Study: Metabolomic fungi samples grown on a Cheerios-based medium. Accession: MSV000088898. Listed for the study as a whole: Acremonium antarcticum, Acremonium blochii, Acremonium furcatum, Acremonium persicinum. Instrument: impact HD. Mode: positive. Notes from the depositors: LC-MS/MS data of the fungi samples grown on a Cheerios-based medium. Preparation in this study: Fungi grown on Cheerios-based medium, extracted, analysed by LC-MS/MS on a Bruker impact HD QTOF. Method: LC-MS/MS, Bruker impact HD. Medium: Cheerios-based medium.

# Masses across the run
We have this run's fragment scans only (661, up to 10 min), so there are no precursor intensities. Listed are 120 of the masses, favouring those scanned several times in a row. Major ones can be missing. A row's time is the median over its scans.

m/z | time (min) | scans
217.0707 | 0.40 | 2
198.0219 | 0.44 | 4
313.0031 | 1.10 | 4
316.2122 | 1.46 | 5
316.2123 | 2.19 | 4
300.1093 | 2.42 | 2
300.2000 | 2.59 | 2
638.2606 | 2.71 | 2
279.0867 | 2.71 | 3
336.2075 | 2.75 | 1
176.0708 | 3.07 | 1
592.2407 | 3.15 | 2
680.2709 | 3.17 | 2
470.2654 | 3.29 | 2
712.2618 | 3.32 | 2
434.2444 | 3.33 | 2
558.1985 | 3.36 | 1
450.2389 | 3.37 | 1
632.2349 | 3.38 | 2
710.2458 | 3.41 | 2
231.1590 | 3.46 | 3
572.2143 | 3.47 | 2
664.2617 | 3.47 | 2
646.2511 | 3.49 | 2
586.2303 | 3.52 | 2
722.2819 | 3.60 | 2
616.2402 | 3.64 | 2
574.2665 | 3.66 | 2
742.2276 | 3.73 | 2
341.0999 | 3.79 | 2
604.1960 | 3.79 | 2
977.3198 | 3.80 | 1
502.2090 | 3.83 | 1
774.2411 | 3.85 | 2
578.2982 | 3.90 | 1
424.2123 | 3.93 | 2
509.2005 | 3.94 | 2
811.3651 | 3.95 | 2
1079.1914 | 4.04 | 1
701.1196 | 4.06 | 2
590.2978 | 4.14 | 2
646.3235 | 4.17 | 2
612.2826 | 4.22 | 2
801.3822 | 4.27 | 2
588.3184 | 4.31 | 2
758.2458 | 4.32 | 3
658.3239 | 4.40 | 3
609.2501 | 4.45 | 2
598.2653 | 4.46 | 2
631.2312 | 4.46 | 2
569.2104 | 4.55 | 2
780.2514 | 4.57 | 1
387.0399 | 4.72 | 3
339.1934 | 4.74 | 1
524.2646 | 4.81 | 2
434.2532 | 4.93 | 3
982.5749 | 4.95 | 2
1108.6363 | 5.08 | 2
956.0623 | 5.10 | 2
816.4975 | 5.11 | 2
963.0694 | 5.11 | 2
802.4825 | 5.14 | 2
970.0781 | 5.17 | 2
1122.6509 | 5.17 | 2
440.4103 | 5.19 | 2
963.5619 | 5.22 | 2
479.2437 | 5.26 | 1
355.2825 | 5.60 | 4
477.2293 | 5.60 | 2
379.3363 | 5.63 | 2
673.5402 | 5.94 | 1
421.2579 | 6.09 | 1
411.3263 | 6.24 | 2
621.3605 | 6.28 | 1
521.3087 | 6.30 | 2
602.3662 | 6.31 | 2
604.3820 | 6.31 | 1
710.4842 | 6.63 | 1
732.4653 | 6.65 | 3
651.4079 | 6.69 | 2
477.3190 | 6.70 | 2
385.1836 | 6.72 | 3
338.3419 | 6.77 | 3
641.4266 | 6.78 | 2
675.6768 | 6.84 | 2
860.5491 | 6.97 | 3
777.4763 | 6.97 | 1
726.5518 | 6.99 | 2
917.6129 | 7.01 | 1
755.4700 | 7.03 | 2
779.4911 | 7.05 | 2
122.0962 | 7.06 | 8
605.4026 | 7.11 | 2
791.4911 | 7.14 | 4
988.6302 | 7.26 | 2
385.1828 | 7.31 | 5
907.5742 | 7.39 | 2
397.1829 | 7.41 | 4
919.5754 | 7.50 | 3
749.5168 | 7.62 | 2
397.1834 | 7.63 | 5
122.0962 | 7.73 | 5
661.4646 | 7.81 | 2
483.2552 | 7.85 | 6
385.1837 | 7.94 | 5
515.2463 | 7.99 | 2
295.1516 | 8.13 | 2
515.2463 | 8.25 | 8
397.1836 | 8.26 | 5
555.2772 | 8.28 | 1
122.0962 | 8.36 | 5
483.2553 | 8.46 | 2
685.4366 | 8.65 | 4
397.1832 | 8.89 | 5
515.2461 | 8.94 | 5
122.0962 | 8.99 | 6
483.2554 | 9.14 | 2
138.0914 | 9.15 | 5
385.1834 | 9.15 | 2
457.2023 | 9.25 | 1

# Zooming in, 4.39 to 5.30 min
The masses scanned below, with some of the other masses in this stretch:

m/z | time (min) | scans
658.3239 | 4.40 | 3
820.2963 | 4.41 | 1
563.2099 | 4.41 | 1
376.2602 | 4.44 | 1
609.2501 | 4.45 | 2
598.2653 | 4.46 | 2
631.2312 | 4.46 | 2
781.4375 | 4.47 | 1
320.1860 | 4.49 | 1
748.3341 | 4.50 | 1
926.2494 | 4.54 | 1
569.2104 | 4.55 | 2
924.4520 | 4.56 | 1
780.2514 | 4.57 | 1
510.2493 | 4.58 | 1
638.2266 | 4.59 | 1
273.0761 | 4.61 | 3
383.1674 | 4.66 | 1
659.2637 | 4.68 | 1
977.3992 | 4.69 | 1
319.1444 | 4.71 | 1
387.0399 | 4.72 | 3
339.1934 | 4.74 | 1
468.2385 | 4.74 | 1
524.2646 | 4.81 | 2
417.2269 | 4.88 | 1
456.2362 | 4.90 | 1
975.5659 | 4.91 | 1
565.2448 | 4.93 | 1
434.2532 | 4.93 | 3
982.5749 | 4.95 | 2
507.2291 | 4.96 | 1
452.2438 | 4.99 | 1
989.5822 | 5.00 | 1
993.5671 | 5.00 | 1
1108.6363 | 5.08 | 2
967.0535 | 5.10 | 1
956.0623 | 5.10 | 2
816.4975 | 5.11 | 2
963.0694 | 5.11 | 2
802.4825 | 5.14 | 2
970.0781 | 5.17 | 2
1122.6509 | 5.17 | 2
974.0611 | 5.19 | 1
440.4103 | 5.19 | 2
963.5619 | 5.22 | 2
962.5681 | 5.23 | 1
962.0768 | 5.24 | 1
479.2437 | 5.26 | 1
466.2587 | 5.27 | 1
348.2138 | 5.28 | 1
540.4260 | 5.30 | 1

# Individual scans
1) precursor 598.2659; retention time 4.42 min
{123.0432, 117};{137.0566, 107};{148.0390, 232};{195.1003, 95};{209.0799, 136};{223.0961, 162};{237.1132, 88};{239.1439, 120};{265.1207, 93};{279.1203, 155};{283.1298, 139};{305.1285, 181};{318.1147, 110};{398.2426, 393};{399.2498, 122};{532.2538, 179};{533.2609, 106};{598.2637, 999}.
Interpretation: C32H40NO10+; most likely C32H39NO10 as [M+H]+. No structure assigned. This scan alone may not settle the call. Estimated probability 0.71.
Assigned peaks: 148.0390 C8H6NO2+; 195.1003 C11H15O3+; 209.0799 C11H13O4+; 223.0961 C12H15O4+; 237.1132 C13H17O4+; 239.1439 C17H19O+; 265.1207 C18H17O2+; 318.1147 C20H16NO3+; 399.2498 C25H35O4+; 532.2538 C28H38NO9+ loss of C4H2O; 598.2637 C32H40NO10+ precursor
Structure candidates for C32H39NO10 [M+H]+, most likely first: Pyripyropene B, CCC(=O)OCC1(C)C(OC(C)=O)CCC2(C)C1CC(OC(C)=O)C1(C)Oc3cc(-c4cccnc4)oc(=O)c3C(O)C21 (0.15); Pyripyropene D, CCC(=O)OC1CCC2(C)C(CC(OC(C)=O)C3(C)Oc4cc(-c5cccnc5)oc(=O)c4C(O)C23)C1(C)COC(C)=O (0.11); Pyripyropene C, CCC(=O)OC1CC2C(C)(COC(C)=O)C(OC(C)=O)CCC2(C)C2C(O)c3c(cc(-c4cccnc4)oc3=O)OC12C (0.05); COC1c2c(cc(-c3cccnc3)oc2=O)OC2(C)C(OC(C)=O)CC3C(C)(COC(C)=O)C(OC(C)=O)CCC3(C)C12 (0.04); CCC(=O)OCC1(COC(C)=O)C(OC(C)=O)CCC2(C)C3C(O)c4c(cc(-c5cccnc5)oc4=O)OC3(C)CCC21 (0.04); something else (0.61)

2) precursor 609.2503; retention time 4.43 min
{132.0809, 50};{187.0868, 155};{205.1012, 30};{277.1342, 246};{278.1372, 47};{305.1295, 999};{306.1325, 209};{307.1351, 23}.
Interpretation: Tentative composition C38H33N4O4+. Estimated probability 0.81. Likely class: Diazines.
Assigned peaks: 132.0809 C9H10N+; 187.0868 C11H11N2O+; 277.1342 C18H17N2O+; 305.1295 C19H17N2O2+

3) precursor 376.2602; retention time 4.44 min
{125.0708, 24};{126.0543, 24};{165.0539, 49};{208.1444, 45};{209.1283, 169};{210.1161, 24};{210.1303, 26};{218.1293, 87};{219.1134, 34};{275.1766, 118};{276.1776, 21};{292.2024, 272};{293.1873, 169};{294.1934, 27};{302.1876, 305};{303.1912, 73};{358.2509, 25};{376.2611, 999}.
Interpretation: [M+H]+ of C21H33N3O3, probably CC(C)(C)C(=O)Nc1cc(NC(=O)C(C)(C)C)cc(NC(=O)C(C)(C)C)c1. Estimated probability 0.70. Likely class: Benzene and substituted derivatives.
Assigned peaks: 125.0708 C6H9N2O+; 126.0543 C6H8NO2+; 165.0539 C9H9O3+; 208.1444 C11H18N3O+; 209.1283 C11H17N2O2+; 218.1293 C12H16N3O+; 219.1134 C12H15N2O2+; 275.1766 C16H23N2O2+; 292.2024 C16H26N3O2+ loss of C5H8O; 293.1873 C16H25N2O3+ loss of C5H9N; 302.1876 C17H24N3O2+ loss of C4H10O; 358.2509 C21H32N3O2+ loss of H2O; 376.2611 C21H34N3O3+ precursor
Structure candidates for C21H33N3O3 [M+H]+, most likely first: CC(C)(C)C(=O)Nc1cc(NC(=O)C(C)(C)C)cc(NC(=O)C(C)(C)C)c1 (0.70); something else (0.30)

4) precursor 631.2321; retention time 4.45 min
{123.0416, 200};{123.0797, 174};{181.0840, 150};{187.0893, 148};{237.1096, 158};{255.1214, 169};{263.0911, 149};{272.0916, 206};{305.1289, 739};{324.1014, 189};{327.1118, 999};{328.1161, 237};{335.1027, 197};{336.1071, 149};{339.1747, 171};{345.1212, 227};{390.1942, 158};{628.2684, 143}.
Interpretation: Tentative composition C38H32N4NaO4+. This ion alone may not settle the call. Estimated probability 0.77.
Assigned peaks: 123.0797 C8H11O+; 181.0840 C8H14NaO3+; 255.1214 C12H16N4NaO+

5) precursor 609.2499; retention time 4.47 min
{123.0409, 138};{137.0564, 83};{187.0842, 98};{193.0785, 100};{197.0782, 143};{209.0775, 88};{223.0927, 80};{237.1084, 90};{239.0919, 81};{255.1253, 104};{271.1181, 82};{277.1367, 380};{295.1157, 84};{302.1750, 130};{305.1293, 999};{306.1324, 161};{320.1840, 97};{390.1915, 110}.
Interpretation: Tentative composition C38H33N4O4+. This scan alone may not settle the call. Estimated probability 0.79.
Assigned peaks: 137.0564 C3H9N2O4+; 239.0919 C13H11N4O+; 255.1253 C14H15N4O+; 271.1181 C14H15N4O2+; 305.1293 C19H17N2O2+

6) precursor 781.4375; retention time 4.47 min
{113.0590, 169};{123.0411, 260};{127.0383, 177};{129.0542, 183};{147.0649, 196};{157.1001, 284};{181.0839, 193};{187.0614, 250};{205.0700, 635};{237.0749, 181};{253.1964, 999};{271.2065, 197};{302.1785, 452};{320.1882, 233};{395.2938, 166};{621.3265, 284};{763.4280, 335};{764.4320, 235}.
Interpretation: C41H65O14+; most likely C41H64O14 as [M+H]+. No structure assigned. Estimated probability 0.83. Likely class: Steroids and steroid derivatives.
Assigned peaks: 113.0590 C6H9O2+; 127.0383 C6H7O3+; 129.0542 C6H9O3+; 147.0649 C6H11O4+; 157.1001 C12H13+; 187.0614 C8H11O5+; 205.0700 C8H13O6+; 237.0749 C12H13O5+; 253.1964 C19H25+; 271.2065 C19H27O+; 395.2938 C27H39O2+; 621.3265 C33H49O11+; 763.4280 C41H63O13+ loss of H2O

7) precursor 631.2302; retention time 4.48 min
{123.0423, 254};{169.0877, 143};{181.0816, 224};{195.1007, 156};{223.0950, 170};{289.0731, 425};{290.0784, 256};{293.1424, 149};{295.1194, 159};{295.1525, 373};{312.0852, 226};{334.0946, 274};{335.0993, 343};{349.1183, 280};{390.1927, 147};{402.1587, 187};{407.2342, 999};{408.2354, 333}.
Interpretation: Tentative composition C38H32N4NaO4+. This ion alone may not settle the call. Estimated probability 0.76.
Assigned peaks: 290.0784 C16H13NNaO3+; 295.1525 C15H20N4NaO+; 334.0946 C20H13N3NaO+; 335.0993 C17H16N2NaO4+; 390.1927 C25H25N3Na+

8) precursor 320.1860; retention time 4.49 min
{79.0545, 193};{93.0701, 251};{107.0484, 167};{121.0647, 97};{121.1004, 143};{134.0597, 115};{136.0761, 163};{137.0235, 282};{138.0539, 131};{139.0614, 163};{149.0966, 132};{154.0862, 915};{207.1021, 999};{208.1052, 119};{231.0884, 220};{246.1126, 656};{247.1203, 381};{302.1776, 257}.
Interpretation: Composition C18H26NO4+; not identified further. Estimated probability 0.99.
Assigned peaks: 79.0545 C6H7+; 93.0701 C7H9+; 107.0484 C7H7O+; 121.0647 C8H9O+; 121.1004 C9H13+; 134.0597 C8H8NO+; 136.0761 C8H10NO+; 137.0235 C7H5O3+; 138.0539 C7H8NO2+; 149.0966 C10H13O+; 154.0862 C8H12NO2+; 207.1021 C12H15O3+; 246.1126 C14H16NO3+ loss of C4H10O; 302.1776 C18H24NO3+ loss of H2O

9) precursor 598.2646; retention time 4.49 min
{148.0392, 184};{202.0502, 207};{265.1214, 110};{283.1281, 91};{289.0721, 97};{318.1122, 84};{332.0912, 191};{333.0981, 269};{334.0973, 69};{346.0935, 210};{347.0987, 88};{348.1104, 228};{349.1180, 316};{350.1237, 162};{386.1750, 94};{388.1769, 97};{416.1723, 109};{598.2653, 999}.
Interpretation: C32H40NO10+; most likely C32H39NO10 as [M+H]+. No structure assigned. Estimated probability 0.73. Likely class: Steroids and steroid derivatives.
Assigned peaks: 148.0392 C8H6NO2+; 202.0502 C11H8NO3+; 265.1214 C18H17O2+; 289.0721 C15H13O6+; 318.1122 C20H16NO3+; 332.0912 C20H14NO4+; 333.0981 C17H17O7+; 346.0935 C17H16NO7+; 348.1104 C17H18NO7+; 350.1237 C17H20NO7+; 386.1750 C25H24NO3+; 388.1769 C21H26NO6+; 416.1723 C22H26NO7+; 598.2653 C32H40NO10+ precursor
Structure candidates for C32H39NO10 [M+H]+, most likely first: Pyripyropene B, CCC(=O)OCC1(C)C(OC(C)=O)CCC2(C)C1CC(OC(C)=O)C1(C)Oc3cc(-c4cccnc4)oc(=O)c3C(O)C21 (0.22); Pyripyropene D, CCC(=O)OC1CCC2(C)C(CC(OC(C)=O)C3(C)Oc4cc(-c5cccnc5)oc(=O)c4C(O)C23)C1(C)COC(C)=O (0.18); COC1c2c(cc(-c3cccnc3)oc2=O)OC2(C)C(OC(C)=O)CC3C(C)(COC(C)=O)C(OC(C)=O)CCC3(C)C12 (0.06); CCC(=O)OCC1(COC(C)=O)C(OC(C)=O)CCC2(C)C3C(O)c4c(cc(-c5cccnc5)oc4=O)OC3(C)CCC21 (0.05); Pyripyropene C, CCC(=O)OC1CC2C(C)(COC(C)=O)C(OC(C)=O)CCC2(C)C2C(O)c3c(cc(-c4cccnc4)oc3=O)OC12C (0.05); something else (0.44)

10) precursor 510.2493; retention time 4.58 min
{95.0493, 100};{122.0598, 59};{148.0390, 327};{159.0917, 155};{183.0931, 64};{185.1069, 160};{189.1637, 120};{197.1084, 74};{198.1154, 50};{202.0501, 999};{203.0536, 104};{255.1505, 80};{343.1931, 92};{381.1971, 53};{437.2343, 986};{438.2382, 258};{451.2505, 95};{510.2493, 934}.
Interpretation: C29H36NO7+; most likely C29H35NO7 as [M+H]+. No structure assigned. Estimated probability 0.90. Likely class: Steroids and steroid derivatives. This scan alone may not settle the call.
Assigned peaks: 95.0493 C6H7O+; 122.0598 C7H8NO+; 148.0390 C8H6NO2+; 189.1637 C14H21+; 202.0501 C11H8NO3+; 437.2343 C27H33O5+ loss of C2H3NO2; 451.2505 C28H35O5+ loss of CHNO2; 510.2493 C29H36NO7+ precursor

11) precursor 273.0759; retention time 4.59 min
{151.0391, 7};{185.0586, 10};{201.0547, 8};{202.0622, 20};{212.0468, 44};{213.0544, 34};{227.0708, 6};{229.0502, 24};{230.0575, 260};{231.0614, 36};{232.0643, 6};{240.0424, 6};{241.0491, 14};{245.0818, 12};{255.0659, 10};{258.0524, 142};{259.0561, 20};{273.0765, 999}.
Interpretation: Level 2: Griseoxanthone C | C15H12O5 | [M+H]+ | COc1cc(O)c2c(=O)c3c(C)cc(O)cc3oc2c1. (Organoheterocyclic compounds / Benzopyrans).
Assigned peaks: 151.0391 C8H7O3+; 185.0586 C12H9O2+ loss of C3H4O3; 201.0547 C12H9O3+ loss of C3H4O2; 213.0544 C13H9O3+ loss of C2H4O2; 229.0502 C13H9O4+ loss of C2H4O; 241.0491 C14H9O4+ loss of CH4O; 273.0765 C15H13O5+ precursor

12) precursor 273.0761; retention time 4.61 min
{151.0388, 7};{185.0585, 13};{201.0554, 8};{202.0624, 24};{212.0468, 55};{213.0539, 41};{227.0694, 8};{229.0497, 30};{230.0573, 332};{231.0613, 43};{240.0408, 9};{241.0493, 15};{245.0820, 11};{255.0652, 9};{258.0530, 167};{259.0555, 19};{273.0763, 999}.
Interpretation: [M+H]+ of Griseoxanthone C (C15H12O5); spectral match. COc1cc(O)c2c(=O)c3c(C)cc(O)cc3oc2c1. Compound class: Organoheterocyclic compounds > Benzopyrans.
Assigned peaks: 151.0388 C8H7O3+; 185.0585 C12H9O2+ loss of C3H4O3; 201.0554 C12H9O3+ loss of C3H4O2; 213.0539 C13H9O3+ loss of C2H4O2; 229.0497 C13H9O4+ loss of C2H4O; 241.0493 C14H9O4+ loss of CH4O; 245.0820 C14H13O4+ loss of CO; 255.0652 C15H11O4+ loss of H2O; 273.0763 C15H13O5+ precursor

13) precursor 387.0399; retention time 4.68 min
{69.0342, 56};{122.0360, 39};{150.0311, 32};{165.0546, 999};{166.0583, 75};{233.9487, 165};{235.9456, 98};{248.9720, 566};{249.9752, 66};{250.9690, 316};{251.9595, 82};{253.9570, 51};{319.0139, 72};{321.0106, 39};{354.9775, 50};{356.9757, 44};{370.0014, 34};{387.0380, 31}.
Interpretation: C17H17Cl2O6+; most likely C17H16Cl2O6 as [M+H]+. No structure assigned. Estimated probability 0.97.
Assigned peaks: 69.0342 C4H5O+; 165.0546 C9H9O3+; 248.9720 C9H7Cl2O4+; 319.0139 C13H13Cl2O5+ loss of C4H4O; 387.0380 C17H17Cl2O6+ precursor
Structure candidates for C17H16Cl2O6 [M+H]+, most likely first: Griseophenone I, COc1cc(O)cc(C)c1C(=O)c1c(O)c(Cl)c(OC)c(Cl)c1OC (0.45); 5-chlorogriseofulvin, COC1=CC(=O)CC(C)C12Oc1c(Cl)c(OC)c(Cl)c(OC)c1C2=O (0.08); something else (0.47)

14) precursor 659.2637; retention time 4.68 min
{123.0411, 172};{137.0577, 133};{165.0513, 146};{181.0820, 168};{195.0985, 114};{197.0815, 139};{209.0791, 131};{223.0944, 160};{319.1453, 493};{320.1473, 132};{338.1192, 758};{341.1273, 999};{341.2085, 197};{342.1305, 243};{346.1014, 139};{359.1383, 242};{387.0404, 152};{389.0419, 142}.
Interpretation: C40H36N4NaO4+; most likely C20H18N2O2 as [2M+Na]+. No structure assigned. This ion alone may not settle the call. Estimated probability 0.91.
Assigned peaks: 137.0577 C6H10NaO2+; 195.0985 C9H16NaO3+; 338.1192 C23H16NO2+

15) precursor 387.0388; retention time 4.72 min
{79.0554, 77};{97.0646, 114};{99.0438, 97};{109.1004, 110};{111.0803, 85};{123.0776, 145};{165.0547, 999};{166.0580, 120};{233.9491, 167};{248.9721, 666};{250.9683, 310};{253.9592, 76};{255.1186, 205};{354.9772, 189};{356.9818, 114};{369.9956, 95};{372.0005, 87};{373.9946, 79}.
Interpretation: C17H17Cl2O6+; most likely C17H16Cl2O6 as [M+H]+. No structure assigned. Estimated probability 0.81.
Assigned peaks: 79.0554 C6H7+; 97.0646 C6H9O+; 99.0438 C5H7O2+; 109.1004 C8H13+; 111.0803 C7H11O+; 165.0547 C9H9O3+; 248.9721 C9H7Cl2O4+; 250.9683 C12H5Cl2O2+
Structure candidates for C17H16Cl2O6 [M+H]+, most likely first: Griseophenone I, COc1cc(O)cc(C)c1C(=O)c1c(O)c(Cl)c(OC)c(Cl)c1OC (0.39); 5-chlorogriseofulvin, COC1=CC(=O)CC(C)C12Oc1c(Cl)c(OC)c(Cl)c(OC)c1C2=O (0.04); something else (0.57)

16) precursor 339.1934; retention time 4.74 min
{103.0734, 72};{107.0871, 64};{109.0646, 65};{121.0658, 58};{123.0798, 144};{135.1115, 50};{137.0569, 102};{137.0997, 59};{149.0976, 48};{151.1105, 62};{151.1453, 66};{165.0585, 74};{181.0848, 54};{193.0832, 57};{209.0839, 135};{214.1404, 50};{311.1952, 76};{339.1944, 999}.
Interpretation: Composition C20H28NaO3+; not identified further. This ion alone may not settle the call.

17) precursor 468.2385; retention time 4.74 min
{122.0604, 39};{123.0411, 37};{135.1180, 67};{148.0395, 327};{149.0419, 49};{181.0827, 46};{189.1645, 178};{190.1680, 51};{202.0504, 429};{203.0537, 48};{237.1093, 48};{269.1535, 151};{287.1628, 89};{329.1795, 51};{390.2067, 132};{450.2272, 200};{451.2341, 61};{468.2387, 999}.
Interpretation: Mass differences fit H2O to 450.2272. Low-mass fragments fit 135.1180 C10H15+. Formula candidates: C19H38N3O8S+, score 0.24; C22H39NNaO6S+, score 0.13.

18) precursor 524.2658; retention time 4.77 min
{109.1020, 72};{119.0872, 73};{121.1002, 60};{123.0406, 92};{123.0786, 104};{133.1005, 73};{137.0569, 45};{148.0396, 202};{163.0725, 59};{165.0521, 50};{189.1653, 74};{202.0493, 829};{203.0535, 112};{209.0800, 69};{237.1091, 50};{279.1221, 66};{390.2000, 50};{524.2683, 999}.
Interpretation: [M+H]+ of C30H37NO7; a weak lead is Pyripyropene R, CCC(=O)OC1CCC2(C)C3Cc4c(cc(-c5cccnc5)oc4=O)OC3(C)CCC2C1(C)COC(C)=O or something close to it. Estimated probability 0.50. Likely class: Steroids and steroid derivatives.
Assigned peaks: 109.1020 C8H13+; 121.1002 C9H13+; 133.1005 C10H13+; 148.0396 C8H6NO2+; 189.1653 C14H21+; 202.0493 C11H8NO3+; 209.0800 C11H13O4+; 279.1221 C15H19O5+; 524.2683 C30H38NO7+ precursor
Structure candidates, most likely first: Pyripyropene R, CCC(=O)OC1CCC2(C)C3Cc4c(cc(-c5cccnc5)oc4=O)OC3(C)CCC2C1(C)COC(C)=O as [M+H]+ (0.36); Pyripyropene P, CCC(=O)OCC1(C)C(OC(C)=O)CCC2(C)C3Cc4c(cc(-c5cccnc5)oc4=O)OC3(C)CCC12 as [M+H]+ (0.32); CCCCC(=O)OC1CC2C(C)(CO)C(O)CCC2(C)C2C(O)c3c(cc(-c4cccnc4)oc3=O)OC12C as [M+H-H2O]+ (0.06); something else (0.26)

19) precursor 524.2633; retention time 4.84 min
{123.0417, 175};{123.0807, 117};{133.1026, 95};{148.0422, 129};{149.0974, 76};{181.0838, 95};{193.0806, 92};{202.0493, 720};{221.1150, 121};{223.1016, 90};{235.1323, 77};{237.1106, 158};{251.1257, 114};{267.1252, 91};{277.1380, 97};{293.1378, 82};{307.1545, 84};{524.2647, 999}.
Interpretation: C30H38NO7+; most likely C30H37NO7 as [M+H]+. No structure assigned. Estimated probability 0.75. Likely class: Steroids and steroid derivatives. This scan alone may not settle the call.
Assigned peaks: 123.0807 C8H11O+; 133.1026 C10H13+; 149.0974 C10H13O+; 202.0493 C11H8NO3+; 235.1323 C14H19O3+; 237.1106 C13H17O4+; 293.1378 C16H21O5+; 307.1545 C17H23O5+; 524.2647 C30H38NO7+ precursor
Structure candidates for C30H37NO7 [M+H]+, most likely first: Pyripyropene R, CCC(=O)OC1CCC2(C)C3Cc4c(cc(-c5cccnc5)oc4=O)OC3(C)CCC2C1(C)COC(C)=O (0.22); Pyripyropene P, CCC(=O)OCC1(C)C(OC(C)=O)CCC2(C)C3Cc4c(cc(-c5cccnc5)oc4=O)OC3(C)CCC12 (0.09); something else (0.69)

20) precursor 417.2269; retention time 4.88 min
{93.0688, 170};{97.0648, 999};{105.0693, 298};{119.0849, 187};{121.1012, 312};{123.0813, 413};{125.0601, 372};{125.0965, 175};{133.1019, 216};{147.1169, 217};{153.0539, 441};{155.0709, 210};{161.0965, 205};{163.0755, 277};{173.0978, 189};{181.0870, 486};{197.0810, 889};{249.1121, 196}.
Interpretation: C24H33O6+; most likely C24H32O6 as [M+H]+. No structure assigned. Estimated probability 0.74.
Assigned peaks: 93.0688 C7H9+; 97.0648 C6H9O+; 105.0693 C8H9+; 119.0849 C9H11+; 121.1012 C9H13+; 123.0813 C8H11O+; 125.0601 C7H9O2+; 125.0965 C8H13O+; 133.1019 C10H13+; 147.1169 C11H15+; 153.0539 C8H9O3+; 155.0709 C8H11O3+; 161.0965 C11H13O+; 163.0755 C10H11O2+; 181.0870 C10H13O3+; 197.0810 C10H13O4+; 249.1121 C14H17O4+
Structure candidates, most likely first: Verrucosidin, COc1c(C)c(C2(C)OC2C(C)=CC(C)=CC2(C)OC(C)C3(C)OC23)oc(=O)c1C as [M+H]+ (0.14); Penicyrone B, COc1c(C)c(C(C)(O)C=C(C)C(O)C(C)=CC2(C)OC(C)C3(C)OC23)oc(=O)c1C as [M+H-H2O]+ (0.12); COc1c(C)c(C(C)=CC2(C)OC2C(C)=CC2(C)OC(C)C3(C)OC23)oc(=O)c1C as [M+H]+ (in silico) (0.04); Verrucosidinol, COc1c(C)c(C(C)(O)C(O)C(C)=CC(C)=CC2(C)OC(C)C3(C)OC23)oc(=O)c1C as [M+H-H2O]+ (0.03); something else (0.67)

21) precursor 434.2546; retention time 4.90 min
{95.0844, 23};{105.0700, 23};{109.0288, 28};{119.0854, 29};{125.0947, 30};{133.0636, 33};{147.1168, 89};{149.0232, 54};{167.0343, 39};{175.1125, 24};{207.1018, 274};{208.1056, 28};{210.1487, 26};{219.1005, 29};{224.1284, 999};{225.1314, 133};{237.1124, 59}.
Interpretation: Tentative composition C24H36NO6+. Estimated probability 0.53.
Assigned peaks: 147.1168 C11H15+; 149.0232 C8H5O3+; 207.1018 C12H15O3+; 224.1284 C12H18NO3+; 237.1124 C13H17O4+

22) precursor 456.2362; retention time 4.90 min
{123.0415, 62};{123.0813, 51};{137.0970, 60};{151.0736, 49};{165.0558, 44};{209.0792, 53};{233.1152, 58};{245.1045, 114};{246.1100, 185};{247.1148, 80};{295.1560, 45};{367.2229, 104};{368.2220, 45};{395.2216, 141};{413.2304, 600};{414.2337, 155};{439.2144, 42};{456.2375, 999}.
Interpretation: Mass differences fit HNCO to 413.2304. Low-mass fragments fit 137.0970 C9H13O+, 123.0813 C8H11O+.

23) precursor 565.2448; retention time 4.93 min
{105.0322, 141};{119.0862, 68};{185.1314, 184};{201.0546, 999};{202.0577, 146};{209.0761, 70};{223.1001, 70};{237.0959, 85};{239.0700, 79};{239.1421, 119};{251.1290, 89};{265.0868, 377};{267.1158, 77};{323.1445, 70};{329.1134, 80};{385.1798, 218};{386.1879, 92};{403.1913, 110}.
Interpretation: Tentatively Phenylpyropene A, CC(=O)OCC1(C)C(OC(C)=O)CCC2(C)C1CC(OC(C)=O)C1(C)Oc3cc(-c4ccccc4)oc(=O)c3C(O)C21 (C32H38O10, [M+H-H2O]+). Estimated probability 0.67.
Assigned peaks: 119.0862 C9H11+; 185.1314 C14H17+; 201.0546 C12H9O3+; 237.0959 C9H17O7+; 239.0700 C15H11O3+; 239.1421 C17H19O+; 251.1290 C14H19O4+; 265.0868 C17H13O3+; 267.1158 C21H15+; 323.1445 C24H19O+; 385.1798 C26H25O3+; 403.1913 C26H27O4+
Structure candidates, most likely first: Phenylpyropene A, CC(=O)OCC1(C)C(OC(C)=O)CCC2(C)C1CC(OC(C)=O)C1(C)Oc3cc(-c4ccccc4)oc(=O)c3C(O)C21 as [M+H-H2O]+ (0.67); 5-Olefin phenylpyropene A, CC(=O)OCC1(C)C(OC(C)=O)CCC2(C)C3=Cc4c(cc(-c5ccccc5)oc4=O)OC3(C)C(OC(C)=O)CC21 as [M+H]+ (0.13); something else (0.20)

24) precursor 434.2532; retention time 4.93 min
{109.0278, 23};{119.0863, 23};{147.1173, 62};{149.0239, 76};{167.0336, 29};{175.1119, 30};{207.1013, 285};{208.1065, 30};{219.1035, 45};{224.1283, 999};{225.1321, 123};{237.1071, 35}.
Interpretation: Tentative composition C24H36NO6+. Estimated probability 0.53.
Assigned peaks: 147.1173 C11H15+; 149.0239 C8H5O3+; 207.1013 C12H15O3+; 219.1035 C13H15O3+; 224.1283 C12H18NO3+

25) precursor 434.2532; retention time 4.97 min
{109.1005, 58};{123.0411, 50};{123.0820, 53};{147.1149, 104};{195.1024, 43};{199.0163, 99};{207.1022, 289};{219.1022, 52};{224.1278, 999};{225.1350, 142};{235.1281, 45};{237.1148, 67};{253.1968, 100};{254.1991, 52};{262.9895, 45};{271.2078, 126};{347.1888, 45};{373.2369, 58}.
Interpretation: Tentative composition C24H36NO6+. Estimated probability 0.55.
Assigned peaks: 109.1005 C8H13+; 195.1024 C11H15O3+; 207.1022 C12H15O3+; 219.1022 C13H15O3+; 224.1278 C12H18NO3+; 225.1350 C9H21O6+; 253.1968 C19H25+; 271.2078 C19H27O+; 373.2369 C23H33O4+ loss of CH3NO2

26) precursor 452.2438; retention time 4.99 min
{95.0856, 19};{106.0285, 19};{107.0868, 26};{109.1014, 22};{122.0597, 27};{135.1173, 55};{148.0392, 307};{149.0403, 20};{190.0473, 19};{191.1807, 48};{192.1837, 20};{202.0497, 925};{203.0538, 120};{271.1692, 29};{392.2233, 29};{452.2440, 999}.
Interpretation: Tentatively GERI-BP001, CC(=O)OC1CCC2(C)C3Cc4c(cc(-c5cccnc5)oc4=O)OC3(C)CCC2C1(C)C (C27H33NO5, [M+H]+). Estimated probability 0.64. Likely class: Naphthopyrans.
Assigned peaks: 135.1173 C10H15+; 148.0392 C8H6NO2+; 191.1807 C14H23+; 202.0497 C11H8NO3+
Structure candidates for C27H33NO5 [M+H]+, most likely first: GERI-BP001, CC(=O)OC1CCC2(C)C3Cc4c(cc(-c5cccnc5)oc4=O)OC3(C)CCC2C1(C)C (0.64); COC(=O)C1CCC2(C)C3Cc4c(cc(-c5cccnc5)oc4=O)OC3(C)CCC2C1(C)C (0.04); something else (0.32)

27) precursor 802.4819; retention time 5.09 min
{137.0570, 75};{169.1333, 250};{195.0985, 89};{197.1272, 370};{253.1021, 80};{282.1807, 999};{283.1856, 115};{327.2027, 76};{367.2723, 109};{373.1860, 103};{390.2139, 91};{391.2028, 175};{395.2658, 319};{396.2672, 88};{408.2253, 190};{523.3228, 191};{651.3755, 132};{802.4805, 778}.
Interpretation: Tentative composition C39H64N9O9+. Estimated probability 0.50.
Assigned peaks: 169.1333 C9H17N2O+; 802.4805 C39H64N9O9+ precursor

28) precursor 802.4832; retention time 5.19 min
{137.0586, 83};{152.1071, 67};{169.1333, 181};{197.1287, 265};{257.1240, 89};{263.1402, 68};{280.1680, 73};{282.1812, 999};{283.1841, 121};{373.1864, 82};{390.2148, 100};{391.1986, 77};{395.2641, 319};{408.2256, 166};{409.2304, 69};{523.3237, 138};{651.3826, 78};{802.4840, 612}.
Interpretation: Tentative composition C39H64N9O9+. Estimated probability 0.50.
Assigned peaks: 152.1071 C9H14NO+; 169.1333 C9H17N2O+; 197.1287 C10H17N2O2+; 263.1402 C14H19N2O3+; 282.1812 C14H24N3O3+; 802.4840 C39H64N9O9+ precursor

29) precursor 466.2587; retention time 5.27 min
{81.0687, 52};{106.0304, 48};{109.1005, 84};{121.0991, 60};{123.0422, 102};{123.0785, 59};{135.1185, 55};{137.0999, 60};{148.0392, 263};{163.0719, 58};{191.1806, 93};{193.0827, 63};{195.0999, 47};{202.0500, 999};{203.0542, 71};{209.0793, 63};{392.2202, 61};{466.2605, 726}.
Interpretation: C28H36NO5+; most likely C28H35NO5 as [M+H]+. No structure assigned. Estimated probability 0.92.
Assigned peaks: 81.0687 C6H9+; 109.1005 C8H13+; 148.0392 C8H6NO2+; 191.1806 C14H23+; 202.0500 C11H8NO3+; 209.0793 C11H13O4+; 392.2202 C25H30NO3+ loss of C3H6O2; 466.2605 C28H36NO5+ precursor
Structure candidates for C28H35NO5 [M+H]+, most likely first: Pyripyropene F, CCC(=O)OC1CCC2(C)C3Cc4c(cc(-c5cccnc5)oc4=O)OC3(C)CCC2C1(C)C (0.49); CCC1(C)C(OC(C)=O)CCC2(C)C3Cc4c(cc(-c5cccnc5)oc4=O)OC3(C)CCC12 (0.10); something else (0.41)

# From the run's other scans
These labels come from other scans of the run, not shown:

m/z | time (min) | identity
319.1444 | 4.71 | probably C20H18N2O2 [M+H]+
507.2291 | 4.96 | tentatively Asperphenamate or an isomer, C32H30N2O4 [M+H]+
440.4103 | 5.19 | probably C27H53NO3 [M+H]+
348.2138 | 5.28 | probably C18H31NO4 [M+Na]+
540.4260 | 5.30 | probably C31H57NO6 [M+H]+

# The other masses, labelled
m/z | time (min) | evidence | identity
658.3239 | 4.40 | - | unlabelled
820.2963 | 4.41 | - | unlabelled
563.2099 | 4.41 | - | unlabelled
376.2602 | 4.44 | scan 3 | likely CC(C)(C)C(=O)Nc1cc(NC(=O)C(C)(C)C)cc(NC(=O)C(C)(C)C)c1, C21H33N3O3 [M+H]+, usually a lab contaminant
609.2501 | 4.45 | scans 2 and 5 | tentatively C38H33N4O4+
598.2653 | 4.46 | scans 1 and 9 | probably C32H39NO10 [M+H]+
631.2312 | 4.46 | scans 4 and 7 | tentatively C38H32N4NaO4+
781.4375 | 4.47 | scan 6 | probably C41H64O14 [M+H]+
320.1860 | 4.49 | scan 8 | C18H26NO4+
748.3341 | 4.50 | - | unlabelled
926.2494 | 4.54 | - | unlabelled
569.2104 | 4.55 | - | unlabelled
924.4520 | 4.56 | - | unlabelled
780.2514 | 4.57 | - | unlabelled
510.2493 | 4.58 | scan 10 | probably C29H35NO7 [M+H]+
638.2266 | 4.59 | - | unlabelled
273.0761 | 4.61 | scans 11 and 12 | putatively Griseoxanthone C, C15H12O5 [M+H]+
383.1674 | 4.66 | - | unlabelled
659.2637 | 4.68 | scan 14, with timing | probably [2M+Na]+ of the molecule that gives 319.1444 (C20H18N2O2)
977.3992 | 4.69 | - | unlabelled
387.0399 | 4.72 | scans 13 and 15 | probably C17H16Cl2O6 [M+H]+
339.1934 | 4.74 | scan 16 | probably C20H28NaO3+
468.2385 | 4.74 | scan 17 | unlabelled
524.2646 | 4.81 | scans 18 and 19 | tentatively Pyripyropene R or an isomer, C30H37NO7 [M+H]+
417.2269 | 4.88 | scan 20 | probably C24H32O6 [M+H]+
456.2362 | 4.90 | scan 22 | unlabelled
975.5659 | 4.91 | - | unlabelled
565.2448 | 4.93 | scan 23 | tentatively Phenylpyropene A, C32H38O10 [M+H-H2O]+
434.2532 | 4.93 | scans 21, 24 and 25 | tentatively C24H36NO6+
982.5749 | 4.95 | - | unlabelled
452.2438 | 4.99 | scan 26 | tentatively GERI-BP001, C27H33NO5 [M+H]+
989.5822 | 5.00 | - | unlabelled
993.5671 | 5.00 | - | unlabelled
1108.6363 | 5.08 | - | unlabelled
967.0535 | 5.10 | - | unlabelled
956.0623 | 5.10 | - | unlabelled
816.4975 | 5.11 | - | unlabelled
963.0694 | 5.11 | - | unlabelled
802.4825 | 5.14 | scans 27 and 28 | tentatively C39H64N9O9+
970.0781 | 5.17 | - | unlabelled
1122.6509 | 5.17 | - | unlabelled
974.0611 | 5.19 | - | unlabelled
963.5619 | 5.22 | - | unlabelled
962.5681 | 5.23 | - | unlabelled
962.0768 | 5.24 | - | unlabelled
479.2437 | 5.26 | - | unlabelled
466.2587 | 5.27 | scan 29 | probably C28H35NO5 [M+H]+

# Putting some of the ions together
- At 4.71 min, 2 masses probably come from one molecule, C20H18N2O2: 319.1444 [M+H]+ and 659.2637 [2M+Na]+.